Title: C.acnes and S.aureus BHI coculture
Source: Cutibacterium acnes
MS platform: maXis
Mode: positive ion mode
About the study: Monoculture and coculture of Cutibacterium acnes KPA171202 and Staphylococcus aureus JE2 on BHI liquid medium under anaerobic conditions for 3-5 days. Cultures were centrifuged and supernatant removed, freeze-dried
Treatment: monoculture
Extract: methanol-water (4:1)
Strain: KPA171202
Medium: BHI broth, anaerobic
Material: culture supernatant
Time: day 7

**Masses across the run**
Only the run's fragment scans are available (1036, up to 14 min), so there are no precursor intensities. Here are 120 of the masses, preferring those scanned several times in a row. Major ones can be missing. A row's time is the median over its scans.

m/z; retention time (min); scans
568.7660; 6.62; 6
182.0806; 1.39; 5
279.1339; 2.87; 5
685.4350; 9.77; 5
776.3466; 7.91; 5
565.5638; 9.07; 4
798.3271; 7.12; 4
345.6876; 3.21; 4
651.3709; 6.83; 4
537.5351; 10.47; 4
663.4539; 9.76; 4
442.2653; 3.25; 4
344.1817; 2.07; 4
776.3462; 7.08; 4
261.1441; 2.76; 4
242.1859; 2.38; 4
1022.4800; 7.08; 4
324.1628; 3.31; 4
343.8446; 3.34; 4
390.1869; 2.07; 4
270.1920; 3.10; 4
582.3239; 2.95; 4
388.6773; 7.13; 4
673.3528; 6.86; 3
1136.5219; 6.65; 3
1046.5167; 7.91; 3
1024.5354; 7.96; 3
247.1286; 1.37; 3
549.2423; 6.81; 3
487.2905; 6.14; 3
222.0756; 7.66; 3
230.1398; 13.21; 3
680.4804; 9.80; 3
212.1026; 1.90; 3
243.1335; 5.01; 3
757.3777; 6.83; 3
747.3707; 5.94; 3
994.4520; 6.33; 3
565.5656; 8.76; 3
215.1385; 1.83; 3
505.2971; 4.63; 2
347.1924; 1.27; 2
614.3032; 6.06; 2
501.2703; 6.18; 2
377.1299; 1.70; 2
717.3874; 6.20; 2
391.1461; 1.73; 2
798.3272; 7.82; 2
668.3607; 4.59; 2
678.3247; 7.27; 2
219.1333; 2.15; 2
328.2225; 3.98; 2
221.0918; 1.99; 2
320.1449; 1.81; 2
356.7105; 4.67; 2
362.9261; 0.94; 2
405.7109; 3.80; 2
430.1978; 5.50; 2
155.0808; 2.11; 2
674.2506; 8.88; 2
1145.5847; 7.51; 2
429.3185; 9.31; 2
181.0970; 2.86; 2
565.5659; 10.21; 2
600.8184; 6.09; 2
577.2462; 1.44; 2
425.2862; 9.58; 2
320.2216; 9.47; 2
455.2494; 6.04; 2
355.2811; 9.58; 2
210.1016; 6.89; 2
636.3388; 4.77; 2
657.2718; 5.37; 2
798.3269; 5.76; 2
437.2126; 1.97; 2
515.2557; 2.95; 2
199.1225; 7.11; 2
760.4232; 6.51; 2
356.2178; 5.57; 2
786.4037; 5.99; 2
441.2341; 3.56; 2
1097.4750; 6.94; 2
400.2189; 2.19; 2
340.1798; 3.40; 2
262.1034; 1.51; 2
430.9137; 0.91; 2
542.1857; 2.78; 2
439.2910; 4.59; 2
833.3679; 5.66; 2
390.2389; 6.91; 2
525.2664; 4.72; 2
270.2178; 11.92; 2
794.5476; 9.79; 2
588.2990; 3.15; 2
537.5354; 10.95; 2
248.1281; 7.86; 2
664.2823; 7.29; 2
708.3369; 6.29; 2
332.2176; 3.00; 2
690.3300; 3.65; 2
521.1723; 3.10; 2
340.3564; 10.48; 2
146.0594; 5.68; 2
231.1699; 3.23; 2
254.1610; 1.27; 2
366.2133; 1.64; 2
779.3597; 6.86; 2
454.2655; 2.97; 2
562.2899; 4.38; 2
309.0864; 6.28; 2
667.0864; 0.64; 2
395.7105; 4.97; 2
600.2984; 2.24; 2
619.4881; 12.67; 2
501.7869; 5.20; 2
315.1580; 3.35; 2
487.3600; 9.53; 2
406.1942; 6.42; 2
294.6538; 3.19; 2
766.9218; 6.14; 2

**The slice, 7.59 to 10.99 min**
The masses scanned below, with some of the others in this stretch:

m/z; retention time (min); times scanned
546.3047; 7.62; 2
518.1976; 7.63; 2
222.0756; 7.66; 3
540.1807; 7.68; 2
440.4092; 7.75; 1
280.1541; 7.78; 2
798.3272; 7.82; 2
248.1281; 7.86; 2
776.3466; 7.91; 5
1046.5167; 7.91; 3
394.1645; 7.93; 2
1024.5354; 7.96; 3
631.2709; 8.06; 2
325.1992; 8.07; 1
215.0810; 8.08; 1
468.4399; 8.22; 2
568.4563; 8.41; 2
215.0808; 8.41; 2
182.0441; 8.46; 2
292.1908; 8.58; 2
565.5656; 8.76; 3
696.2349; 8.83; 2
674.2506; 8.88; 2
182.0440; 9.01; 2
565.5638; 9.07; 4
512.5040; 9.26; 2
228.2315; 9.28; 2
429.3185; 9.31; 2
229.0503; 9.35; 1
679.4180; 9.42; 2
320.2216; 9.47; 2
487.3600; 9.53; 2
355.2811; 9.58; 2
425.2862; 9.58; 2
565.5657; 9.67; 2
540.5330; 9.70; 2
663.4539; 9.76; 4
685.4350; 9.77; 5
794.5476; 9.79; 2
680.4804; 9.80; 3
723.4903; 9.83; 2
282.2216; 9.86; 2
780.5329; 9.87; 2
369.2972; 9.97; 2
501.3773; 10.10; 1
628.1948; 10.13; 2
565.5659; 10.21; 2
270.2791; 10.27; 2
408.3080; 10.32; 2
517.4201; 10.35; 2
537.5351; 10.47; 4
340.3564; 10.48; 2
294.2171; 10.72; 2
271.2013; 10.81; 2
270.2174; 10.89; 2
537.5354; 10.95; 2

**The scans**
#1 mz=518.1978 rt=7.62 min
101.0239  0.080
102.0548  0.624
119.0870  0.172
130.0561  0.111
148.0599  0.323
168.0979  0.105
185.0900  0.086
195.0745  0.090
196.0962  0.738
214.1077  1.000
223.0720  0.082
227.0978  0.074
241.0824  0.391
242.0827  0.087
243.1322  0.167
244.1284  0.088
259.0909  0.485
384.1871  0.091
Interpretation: Ion formula probably C21H32N3O12+. (p = 0.72).
Peak formulas, by exact mass:
- 102.0548 C4H8NO2+
- 148.0599 C5H10NO4+
- 168.0979 C4H14N3O4+
- 196.0962 C10H14NO3+
- 241.0824 C13H11N3O2+•
- 243.1322 C11H19N2O4+
- 244.1284 C10H18N3O4+
- 259.0909 C10H15N2O6+
Ranked candidates for C21H31N3O12 [M+H]+:
- CCC(C)C(NC(=O)C(=O)CCC(=O)O)C(=O)NC(CCC(=O)O)C(=O)NC(CCC(=O)O)C(=O)O (in silico): 0.05
- CC(C)CC(NC(=O)C(=O)CCC(=O)O)C(=O)NC(CCC(=O)O)C(=O)NC(CCC(=O)O)C(=O)O (in silico): 0.05
- none of these: 0.90

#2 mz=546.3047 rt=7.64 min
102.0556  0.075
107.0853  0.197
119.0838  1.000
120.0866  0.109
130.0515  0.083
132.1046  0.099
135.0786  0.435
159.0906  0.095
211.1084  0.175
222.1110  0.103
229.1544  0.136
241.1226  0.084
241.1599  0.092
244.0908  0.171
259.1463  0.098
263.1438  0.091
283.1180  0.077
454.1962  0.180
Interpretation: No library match. Formula: undetermined. Fragments with one fitting formula: 159.0906 C10H11N2+, 107.0853 C8H11+.

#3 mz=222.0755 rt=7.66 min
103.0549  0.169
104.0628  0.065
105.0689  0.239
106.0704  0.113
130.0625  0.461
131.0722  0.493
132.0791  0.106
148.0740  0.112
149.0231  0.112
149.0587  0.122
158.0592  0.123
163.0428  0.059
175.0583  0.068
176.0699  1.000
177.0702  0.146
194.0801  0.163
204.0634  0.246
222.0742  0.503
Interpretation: Likely formula C11H11NO4 ([M+H]+, ion C11H12NO4+). (p = 0.96).
Peak formulas, by exact mass:
- 105.0689 C8H9+ loss of C3H3NO4
- 131.0722 C9H9N+•
- 149.0231 C8H5O3+ loss of C3H7NO
- 149.0587 C9H9O2+ loss of C2H3NO2
- 158.0592 C10H8NO+ loss of CH2O2 + H2O
- 176.0699 C10H10NO2+ loss of CH2O2
- 194.0801 C10H12NO3+ loss of CO
- 222.0742 C11H12NO4+ precursor

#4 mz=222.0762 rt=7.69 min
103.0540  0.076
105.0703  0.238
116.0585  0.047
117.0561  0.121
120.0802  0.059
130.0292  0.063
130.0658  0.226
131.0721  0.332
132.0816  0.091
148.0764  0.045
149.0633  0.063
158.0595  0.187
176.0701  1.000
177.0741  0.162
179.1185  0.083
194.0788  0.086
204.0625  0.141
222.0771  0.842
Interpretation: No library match. Candidate ion formulas, none certain: C11H12NO4+ 0.91. The first would be C11H11NO4 as [M+H]+. Assuming C11H12NO4+: assigned ions: 176.0701 C10H10NO2+, 158.0595 C10H8NO+, 120.0802 C8H10N+, 105.0703 C8H9+, 103.0540 C8H7+. Neutral losses: CH2O2 to 176.0701, CH2O2 + H2O to 158.0595.

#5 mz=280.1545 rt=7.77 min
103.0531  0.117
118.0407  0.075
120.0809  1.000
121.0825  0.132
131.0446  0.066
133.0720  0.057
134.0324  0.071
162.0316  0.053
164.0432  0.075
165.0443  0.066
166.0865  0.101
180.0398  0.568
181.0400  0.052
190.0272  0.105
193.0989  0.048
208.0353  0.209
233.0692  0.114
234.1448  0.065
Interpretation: Ion formula C15H22NO4+; adduct and structure open. (p = 0.95).
Peak formulas, by exact mass:
- 103.0531 C8H7+ loss of C7H15NO4
- 120.0809 C8H10N+ loss of C7H12O4
- 166.0865 C9H12NO2+ loss of C6H10O2

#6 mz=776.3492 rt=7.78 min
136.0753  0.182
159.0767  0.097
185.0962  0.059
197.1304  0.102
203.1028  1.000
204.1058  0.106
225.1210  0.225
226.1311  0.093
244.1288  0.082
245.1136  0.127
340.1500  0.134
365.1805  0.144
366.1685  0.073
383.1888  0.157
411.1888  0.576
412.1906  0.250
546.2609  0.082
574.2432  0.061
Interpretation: Likely formula C35H49N7O13 ([M+H]+, ion C35H50N7O13+). (p = 0.91).
Peak formulas, by exact mass:
- 136.0753 C8H10NO+
- 185.0962 C13H13O+
- 203.1028 C9H11N6+
- 225.1210 C9H15N5O2+•
- 245.1136 C11H13N6O+
- 383.1888 C16H31O10+
- 411.1888 C23H27N2O5+
Ranked candidates for C35H49N7O13 [M+H]+:
- CC(C)CC(NC(=O)C1CCC(=O)N1)C(=O)NC(CC(=O)O)C(=O)NC(C)C(=O)NC(Cc1ccc(O)cc1)C(=O)N1CCCC1C(=O)NC(CO)C(=O)O (in silico): 0.10
- none of these: 0.90

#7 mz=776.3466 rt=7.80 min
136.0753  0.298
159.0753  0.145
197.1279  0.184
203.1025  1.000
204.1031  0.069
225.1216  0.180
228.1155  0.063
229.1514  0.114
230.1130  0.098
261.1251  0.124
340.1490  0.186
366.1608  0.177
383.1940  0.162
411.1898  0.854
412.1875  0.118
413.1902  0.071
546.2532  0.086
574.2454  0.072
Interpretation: Likely formula C35H49N7O13 ([M+H]+, ion C35H50N7O13+). (p = 0.92).
Peak formulas, by exact mass:
- 136.0753 C8H10NO+
- 159.0753 C6H11N2O3+
- 197.1279 C10H17N2O2+
- 225.1216 C11H17N2O3+
- 366.1608 C12H24N5O8+
- 383.1940 C22H27N2O4+
Ranked candidates for C35H49N7O13 [M+H]+:
- CC(C)CC(NC(=O)C1CCC(=O)N1)C(=O)NC(CC(=O)O)C(=O)NC(C)C(=O)NC(Cc1ccc(O)cc1)C(=O)N1CCCC1C(=O)NC(CO)C(=O)O (in silico): 0.10
- none of these: 0.90

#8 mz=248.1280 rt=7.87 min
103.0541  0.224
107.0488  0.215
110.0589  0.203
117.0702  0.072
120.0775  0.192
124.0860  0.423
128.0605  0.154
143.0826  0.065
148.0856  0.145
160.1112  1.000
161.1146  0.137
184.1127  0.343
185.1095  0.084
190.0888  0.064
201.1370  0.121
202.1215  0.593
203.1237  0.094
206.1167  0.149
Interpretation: Likely formula C14H17NO3 ([M+H]+, ion C14H18NO3+). (p = 0.96).
Peak formulas, by exact mass:
- 103.0541 C8H7+ loss of C6H11NO3
- 107.0488 C7H7O+ loss of C7H11NO2
- 110.0589 C6H8NO+ loss of C8H10O2
- 117.0702 C9H9+ loss of C5H9NO3
- 128.0605 C10H8+•
- 160.1112 C11H14N+ loss of C3H4O3
- 202.1215 C13H16NO+ loss of CH2O2
- 206.1167 C12H16NO2+ loss of C2H2O
Ranked candidates for C14H17NO3 [M+H]+:
- 2-(4-oxopent-2-en-2-ylamino)-3-phenylpropanoic acid, CC(=O)C=C(C)NC(Cc1ccccc1)C(=O)O: 0.45
- none of these: 0.55

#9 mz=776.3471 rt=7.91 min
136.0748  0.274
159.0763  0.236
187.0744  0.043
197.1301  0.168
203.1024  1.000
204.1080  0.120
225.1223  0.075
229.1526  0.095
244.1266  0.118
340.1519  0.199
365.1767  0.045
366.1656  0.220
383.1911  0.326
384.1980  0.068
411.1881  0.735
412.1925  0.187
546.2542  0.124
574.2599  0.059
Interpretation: Likely formula C35H49N7O13 ([M+H]+, ion C35H50N7O13+). (p = 0.92).
Peak formulas, by exact mass:
- 136.0748 C8H10NO+
- 159.0763 C6H11N2O3+
- 187.0744 C12H11O2+
- 225.1223 C11H17N2O3+
- 244.1266 C8H16N6O3+•
- 340.1519 C20H22NO4+
- 365.1767 C12H25N6O7+
- 384.1980 C15H26N7O5+
Ranked candidates for C35H49N7O13 [M+H]+:
- CC(C)CC(NC(=O)C1CCC(=O)N1)C(=O)NC(CC(=O)O)C(=O)NC(C)C(=O)NC(Cc1ccc(O)cc1)C(=O)N1CCCC1C(=O)NC(CO)C(=O)O (in silico): 0.10
- none of these: 0.90

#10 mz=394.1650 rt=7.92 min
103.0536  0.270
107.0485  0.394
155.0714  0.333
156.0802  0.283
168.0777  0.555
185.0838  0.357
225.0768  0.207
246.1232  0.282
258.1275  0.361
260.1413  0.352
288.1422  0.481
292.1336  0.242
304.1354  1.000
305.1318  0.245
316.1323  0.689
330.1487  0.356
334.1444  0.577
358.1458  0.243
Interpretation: Ion formula probably C23H24NO5+. (p = 0.79).
Peak formulas, by exact mass:
- 103.0536 C8H7+
- 107.0485 C7H7O+
- 155.0714 C11H9N+•
- 156.0802 C11H10N+
- 168.0777 C9H12O3+•
- 225.0768 C14H11NO2+•
- 246.1232 C15H18O3+•
- 258.1275 C19H16N+ loss of C4H8O5
- 260.1413 C19H18N+ loss of C4H6O5
- 316.1323 C21H18NO2+ loss of C2H6O3
- 330.1487 C22H20NO2+ loss of CH2O2 + H2O

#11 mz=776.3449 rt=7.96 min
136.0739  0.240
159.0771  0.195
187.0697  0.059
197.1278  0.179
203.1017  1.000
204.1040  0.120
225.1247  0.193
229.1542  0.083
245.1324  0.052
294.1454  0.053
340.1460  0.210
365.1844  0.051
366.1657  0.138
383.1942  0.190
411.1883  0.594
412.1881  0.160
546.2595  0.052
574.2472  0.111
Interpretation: Likely formula C35H49N7O13 ([M+H]+, ion C35H50N7O13+). (p = 0.93).
Peak formulas, by exact mass:
- 136.0739 C6H8N4+•
- 187.0697 C7H11N2O4+
- 197.1278 C10H17N2O2+
- 203.1017 C8H15N2O4+
- 225.1247 C14H15N3+•
- 229.1542 C11H21N2O3+
- 245.1324 C19H17+
- 294.1454 C15H16N7+
- 365.1844 C22H25N2O3+
- 383.1942 C22H27N2O4+
- 412.1881 C27H26NO3+
Ranked candidates for C35H49N7O13 [M+H]+:
- CC(C)CC(NC(=O)C1CCC(=O)N1)C(=O)NC(CC(=O)O)C(=O)NC(C)C(=O)NC(Cc1ccc(O)cc1)C(=O)N1CCCC1C(=O)NC(CO)C(=O)O (in silico): 0.10
- none of these: 0.90

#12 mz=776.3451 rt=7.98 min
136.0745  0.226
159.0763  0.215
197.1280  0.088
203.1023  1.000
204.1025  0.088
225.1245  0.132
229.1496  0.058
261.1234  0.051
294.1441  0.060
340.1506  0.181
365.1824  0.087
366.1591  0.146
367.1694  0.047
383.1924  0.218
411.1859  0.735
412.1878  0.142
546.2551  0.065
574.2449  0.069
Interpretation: Likely formula C35H49N7O13 ([M+H]+, ion C35H50N7O13+). (p = 0.93).
Peak formulas, by exact mass:
- 136.0745 C8H10NO+
- 159.0763 C6H11N2O3+
- 197.1280 C10H17N2O2+
- 225.1245 C14H15N3+•
- 340.1506 C16H18N7O2+
Ranked candidates for C35H49N7O13 [M+H]+:
- CC(C)CC(NC(=O)C1CCC(=O)N1)C(=O)NC(CC(=O)O)C(=O)NC(C)C(=O)NC(Cc1ccc(O)cc1)C(=O)N1CCCC1C(=O)NC(CO)C(=O)O (in silico): 0.10
- none of these: 0.90

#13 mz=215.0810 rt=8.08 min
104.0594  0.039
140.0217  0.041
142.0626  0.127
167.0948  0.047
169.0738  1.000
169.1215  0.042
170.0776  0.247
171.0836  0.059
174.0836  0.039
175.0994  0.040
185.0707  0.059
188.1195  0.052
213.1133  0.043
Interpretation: Ion formula C12H11N2O2+; adduct and structure open. This scan alone may not settle the call.

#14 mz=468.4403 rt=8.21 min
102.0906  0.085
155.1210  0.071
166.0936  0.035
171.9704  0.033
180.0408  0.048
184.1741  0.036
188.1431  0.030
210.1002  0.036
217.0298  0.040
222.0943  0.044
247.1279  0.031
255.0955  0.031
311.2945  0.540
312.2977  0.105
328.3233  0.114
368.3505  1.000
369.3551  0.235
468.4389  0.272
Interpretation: Ion formula C29H58NO3+; adduct and structure open. This scan alone may not settle the call. (p = 0.92).
Peak formulas, by exact mass:
- 102.0906 C5H12NO+
- 311.2945 C20H39O2+ loss of C9H19NO
- 368.3505 C23H46NO2+ loss of C6H12O
- 468.4389 C29H58NO3+ precursor

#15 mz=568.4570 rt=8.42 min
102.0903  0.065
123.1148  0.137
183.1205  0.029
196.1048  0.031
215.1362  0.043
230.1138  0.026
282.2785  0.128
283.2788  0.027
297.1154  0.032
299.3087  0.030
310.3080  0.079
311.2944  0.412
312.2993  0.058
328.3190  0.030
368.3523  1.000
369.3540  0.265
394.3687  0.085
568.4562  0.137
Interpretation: Likely formula C33H61NO6 ([M+H]+, ion C33H62NO6+). (p = 0.81).
Peak formulas, by exact mass:
- 102.0903 C5H12NO+
- 282.2785 C18H36NO+
- 310.3080 C20H40NO+
- 311.2944 C20H39O2+
- 368.3523 C23H46NO2+
- 568.4562 C33H62NO6+ precursor
Ranked candidates for C33H61NO6 [M+H]+:
- CCCCCCCCCCCCCCCCCC(=O)OCCN1C(C)(C)CC(OC(=O)CCC(=O)O)CC1(C)C (in silico): 0.21
- none of these: 0.79

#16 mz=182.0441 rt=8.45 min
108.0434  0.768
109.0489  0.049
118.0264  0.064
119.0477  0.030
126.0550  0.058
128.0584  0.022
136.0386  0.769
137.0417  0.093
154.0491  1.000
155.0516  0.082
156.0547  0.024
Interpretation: Likely formula C8H7NO4 ([M+H]+, ion C8H8NO4+). (p = 0.94).
Peak formulas, by exact mass:
- 108.0434 C6H6NO+ loss of C2H2O3
- 126.0550 C6H8NO2+ loss of C2O2
- 136.0386 C7H6NO2+ loss of CH2O2
- 154.0491 C7H8NO3+ loss of CO

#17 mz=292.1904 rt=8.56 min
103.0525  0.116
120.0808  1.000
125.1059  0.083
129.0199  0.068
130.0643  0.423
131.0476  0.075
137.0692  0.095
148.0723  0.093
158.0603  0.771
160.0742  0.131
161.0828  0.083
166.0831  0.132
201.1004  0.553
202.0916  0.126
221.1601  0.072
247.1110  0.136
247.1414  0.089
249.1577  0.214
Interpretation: Likely formula C17H25NO3 ([M+H]+, ion C17H26NO3+). (p = 0.92).
Peak formulas, by exact mass:
- 120.0808 C8H10N+ loss of C9H16O3
- 130.0643 C9H8N+ loss of C8H18O3
- 131.0476 C9H7O+ loss of C8H19NO2
- 158.0603 C10H8NO+
- 160.0742 C10H10NO+ loss of C7H16O2
Ranked candidates for C17H25NO3 [M+H]+:
- Phe-C8:0, CCCCCCCC(=O)NC(Cc1ccccc1)C(=O)O: 0.20
- none of these: 0.80

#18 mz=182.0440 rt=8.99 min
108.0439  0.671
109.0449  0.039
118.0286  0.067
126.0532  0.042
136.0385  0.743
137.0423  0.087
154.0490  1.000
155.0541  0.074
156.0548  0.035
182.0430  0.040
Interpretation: Likely formula C8H7NO4 ([M+H]+, ion C8H8NO4+). (p = 0.94).
Peak formulas, by exact mass:
- 108.0439 C6H6NO+ loss of C2H2O3
- 118.0286 C7H4NO+ loss of CH2O2 + H2O
- 136.0385 C7H6NO2+ loss of CH2O2
- 154.0490 C7H8NO3+ loss of CO
- 182.0430 C8H8NO4+ precursor

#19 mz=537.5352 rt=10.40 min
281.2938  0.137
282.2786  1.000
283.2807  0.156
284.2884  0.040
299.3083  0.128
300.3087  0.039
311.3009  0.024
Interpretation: Tentatively N-[2-(hexadecanoylamino)ethyl]hexadecanamide, CCCCCCCCCCCCCCCC(=O)NCCNC(=O)CCCCCCCCCCCCCCC or a related isomer (C34H68N2O2, [M+H]+). This scan alone may not settle the call. (p = 0.67).
Peak formulas, by exact mass:
- 281.2938 C18H37N2+
- 282.2786 C18H36NO+

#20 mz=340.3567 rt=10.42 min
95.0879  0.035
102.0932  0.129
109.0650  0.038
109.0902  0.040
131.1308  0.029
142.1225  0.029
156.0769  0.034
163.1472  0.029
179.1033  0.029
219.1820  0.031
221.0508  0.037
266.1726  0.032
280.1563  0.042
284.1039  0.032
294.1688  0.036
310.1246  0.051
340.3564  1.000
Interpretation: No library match. Formula: undetermined. Fragments with one fitting formula: 142.1225 C8H16NO+, 109.0650 C7H9O+.

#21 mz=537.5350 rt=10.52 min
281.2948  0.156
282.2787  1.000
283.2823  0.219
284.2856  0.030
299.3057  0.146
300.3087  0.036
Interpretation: Tentatively N-[2-(hexadecanoylamino)ethyl]hexadecanamide, CCCCCCCCCCCCCCCC(=O)NCCNC(=O)CCCCCCCCCCCCCCC or a related isomer (C34H68N2O2, [M+H]+). (p = 0.68). Class: Fatty Acyls.
Peak formulas, by exact mass:
- 281.2948 C18H37N2+
- 282.2787 C18H36NO+
- 299.3057 C18H39N2O+

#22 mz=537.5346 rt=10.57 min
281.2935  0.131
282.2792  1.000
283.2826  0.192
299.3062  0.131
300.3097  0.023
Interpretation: Ion formula C34H69N2O2+; adduct and structure open.

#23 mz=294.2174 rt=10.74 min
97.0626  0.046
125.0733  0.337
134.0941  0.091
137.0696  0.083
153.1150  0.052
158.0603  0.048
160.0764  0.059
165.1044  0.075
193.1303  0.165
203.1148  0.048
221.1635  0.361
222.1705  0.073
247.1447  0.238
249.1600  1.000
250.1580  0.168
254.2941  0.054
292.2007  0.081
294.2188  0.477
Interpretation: Ion formula probably C16H28N3O2+. This scan alone may not settle the call.

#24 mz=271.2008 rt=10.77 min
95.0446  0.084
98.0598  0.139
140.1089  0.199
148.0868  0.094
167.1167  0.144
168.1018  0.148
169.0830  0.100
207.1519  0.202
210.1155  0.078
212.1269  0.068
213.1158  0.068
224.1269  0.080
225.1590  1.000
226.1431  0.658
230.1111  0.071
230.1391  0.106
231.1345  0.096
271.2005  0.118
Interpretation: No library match. Candidate ion formulas, none certain: C14H27N2O3+ 0.36. Neutral losses: C2H7N to 226.1431, C2H6O to 225.1590. Fragments with one fitting formula: 168.1018 C9H14NO2+, 98.0598 C5H8NO+.

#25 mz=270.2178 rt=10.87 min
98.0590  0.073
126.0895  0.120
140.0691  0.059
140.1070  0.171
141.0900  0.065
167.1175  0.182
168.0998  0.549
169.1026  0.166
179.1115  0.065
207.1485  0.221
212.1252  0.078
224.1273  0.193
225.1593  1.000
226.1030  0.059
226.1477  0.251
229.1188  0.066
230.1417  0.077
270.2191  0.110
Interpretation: Likely formula C14H27N3O2 ([M+H]+, ion C14H28N3O2+). This scan alone may not settle the call. (p = 0.89).
Peak formulas, by exact mass:
- 98.0590 C5H8NO+ loss of C9H20N2O
- 140.0691 C7H10NO2+ loss of C7H18N2
- 140.1070 C8H14NO+ loss of C6H14N2O
- 141.0900 C8H13O2+ loss of C6H15N3
- 167.1175 C9H15N2O+ loss of C5H13NO
- 207.1485 C12H19N2O+
- 225.1593 C12H21N2O2+ loss of C2H7N
- 270.2191 C14H28N3O2+ precursor

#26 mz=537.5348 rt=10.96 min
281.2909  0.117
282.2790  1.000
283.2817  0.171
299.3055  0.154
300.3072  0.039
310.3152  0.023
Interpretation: Tentatively N-[2-(hexadecanoylamino)ethyl]hexadecanamide, CCCCCCCCCCCCCCCC(=O)NCCNC(=O)CCCCCCCCCCCCCCC or a related isomer (C34H68N2O2, [M+H]+). This scan alone may not settle the call. (p = 0.63).
Peak formulas, by exact mass:
- 282.2790 C18H36NO+
- 299.3055 C18H39N2O+

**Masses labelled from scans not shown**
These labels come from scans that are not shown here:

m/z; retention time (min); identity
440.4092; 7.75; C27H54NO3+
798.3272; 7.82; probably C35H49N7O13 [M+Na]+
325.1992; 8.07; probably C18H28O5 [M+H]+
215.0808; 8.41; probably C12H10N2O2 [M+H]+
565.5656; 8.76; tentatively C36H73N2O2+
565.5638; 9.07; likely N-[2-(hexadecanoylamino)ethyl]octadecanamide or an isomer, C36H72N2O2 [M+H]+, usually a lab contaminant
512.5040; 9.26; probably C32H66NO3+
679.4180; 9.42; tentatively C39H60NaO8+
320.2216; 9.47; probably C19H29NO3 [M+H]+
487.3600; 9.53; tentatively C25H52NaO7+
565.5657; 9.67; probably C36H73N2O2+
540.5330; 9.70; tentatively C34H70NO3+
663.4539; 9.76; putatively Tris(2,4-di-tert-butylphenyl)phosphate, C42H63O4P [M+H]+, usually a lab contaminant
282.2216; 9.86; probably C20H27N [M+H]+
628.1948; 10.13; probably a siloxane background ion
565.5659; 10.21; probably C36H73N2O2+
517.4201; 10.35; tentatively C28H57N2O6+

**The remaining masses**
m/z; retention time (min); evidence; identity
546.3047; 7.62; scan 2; unlabelled
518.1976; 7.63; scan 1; tentatively C21H32N3O12+
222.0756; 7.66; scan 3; probably C11H11NO4 [M+H]+
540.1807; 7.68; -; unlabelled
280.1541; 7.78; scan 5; C15H22NO4+
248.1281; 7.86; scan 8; probably C14H17NO3 [M+H]+
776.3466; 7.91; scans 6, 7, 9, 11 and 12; probably C35H49N7O13 [M+H]+
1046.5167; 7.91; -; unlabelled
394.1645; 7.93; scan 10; tentatively C23H24NO5+
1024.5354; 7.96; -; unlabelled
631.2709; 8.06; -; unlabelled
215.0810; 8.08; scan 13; probably C12H11N2O2+
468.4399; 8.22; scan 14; probably C29H58NO3+
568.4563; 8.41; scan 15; probably C33H61NO6 [M+H]+
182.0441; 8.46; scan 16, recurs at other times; probably C8H7NO4 [M+H]+ (perhaps background, or a peak's tail)
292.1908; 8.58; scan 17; probably C17H25NO3 [M+H]+
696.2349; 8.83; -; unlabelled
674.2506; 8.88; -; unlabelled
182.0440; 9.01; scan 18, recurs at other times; probably C8H7NO4 [M+H]+ (perhaps background, or a peak's tail)
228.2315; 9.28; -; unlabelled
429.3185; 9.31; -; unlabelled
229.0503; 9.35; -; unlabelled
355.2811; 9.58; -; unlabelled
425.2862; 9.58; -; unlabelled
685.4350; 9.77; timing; probably [M+Na]+ of the molecule that gives 663.4539 (putatively Tris(2,4-di-tert-butylphenyl)phosphate), usually a lab contaminant
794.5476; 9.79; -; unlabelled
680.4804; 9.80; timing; probably [M+NH4]+ of the molecule that gives 663.4539 (putatively Tris(2,4-di-tert-butylphenyl)phosphate), usually a lab contaminant
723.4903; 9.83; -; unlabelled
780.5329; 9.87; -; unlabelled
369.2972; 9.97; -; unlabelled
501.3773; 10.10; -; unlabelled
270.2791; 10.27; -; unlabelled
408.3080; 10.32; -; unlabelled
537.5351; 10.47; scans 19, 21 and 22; tentatively N-[2-(hexadecanoylamino)ethyl]hexadecanamide or an isomer, C34H68N2O2 [M+H]+, usually a lab contaminant
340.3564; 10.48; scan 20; unlabelled
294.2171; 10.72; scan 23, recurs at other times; tentatively C16H28N3O2+ (perhaps background, or a peak's tail)
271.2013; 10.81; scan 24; unlabelled
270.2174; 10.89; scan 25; probably C14H27N3O2 [M+H]+
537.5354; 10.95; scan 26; tentatively N-[2-(hexadecanoylamino)ethyl]hexadecanamide or an isomer, C34H68N2O2 [M+H]+, usually a lab contaminant

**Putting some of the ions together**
- At 9.76 min, 3 masses probably come from one molecule, putatively Tris(2,4-di-tert-butylphenyl)phosphate (C42H63O4P), usually a lab contaminant: 663.4539 [M+H]+, 685.4350 [M+Na]+ and 680.4804 [M+NH4]+.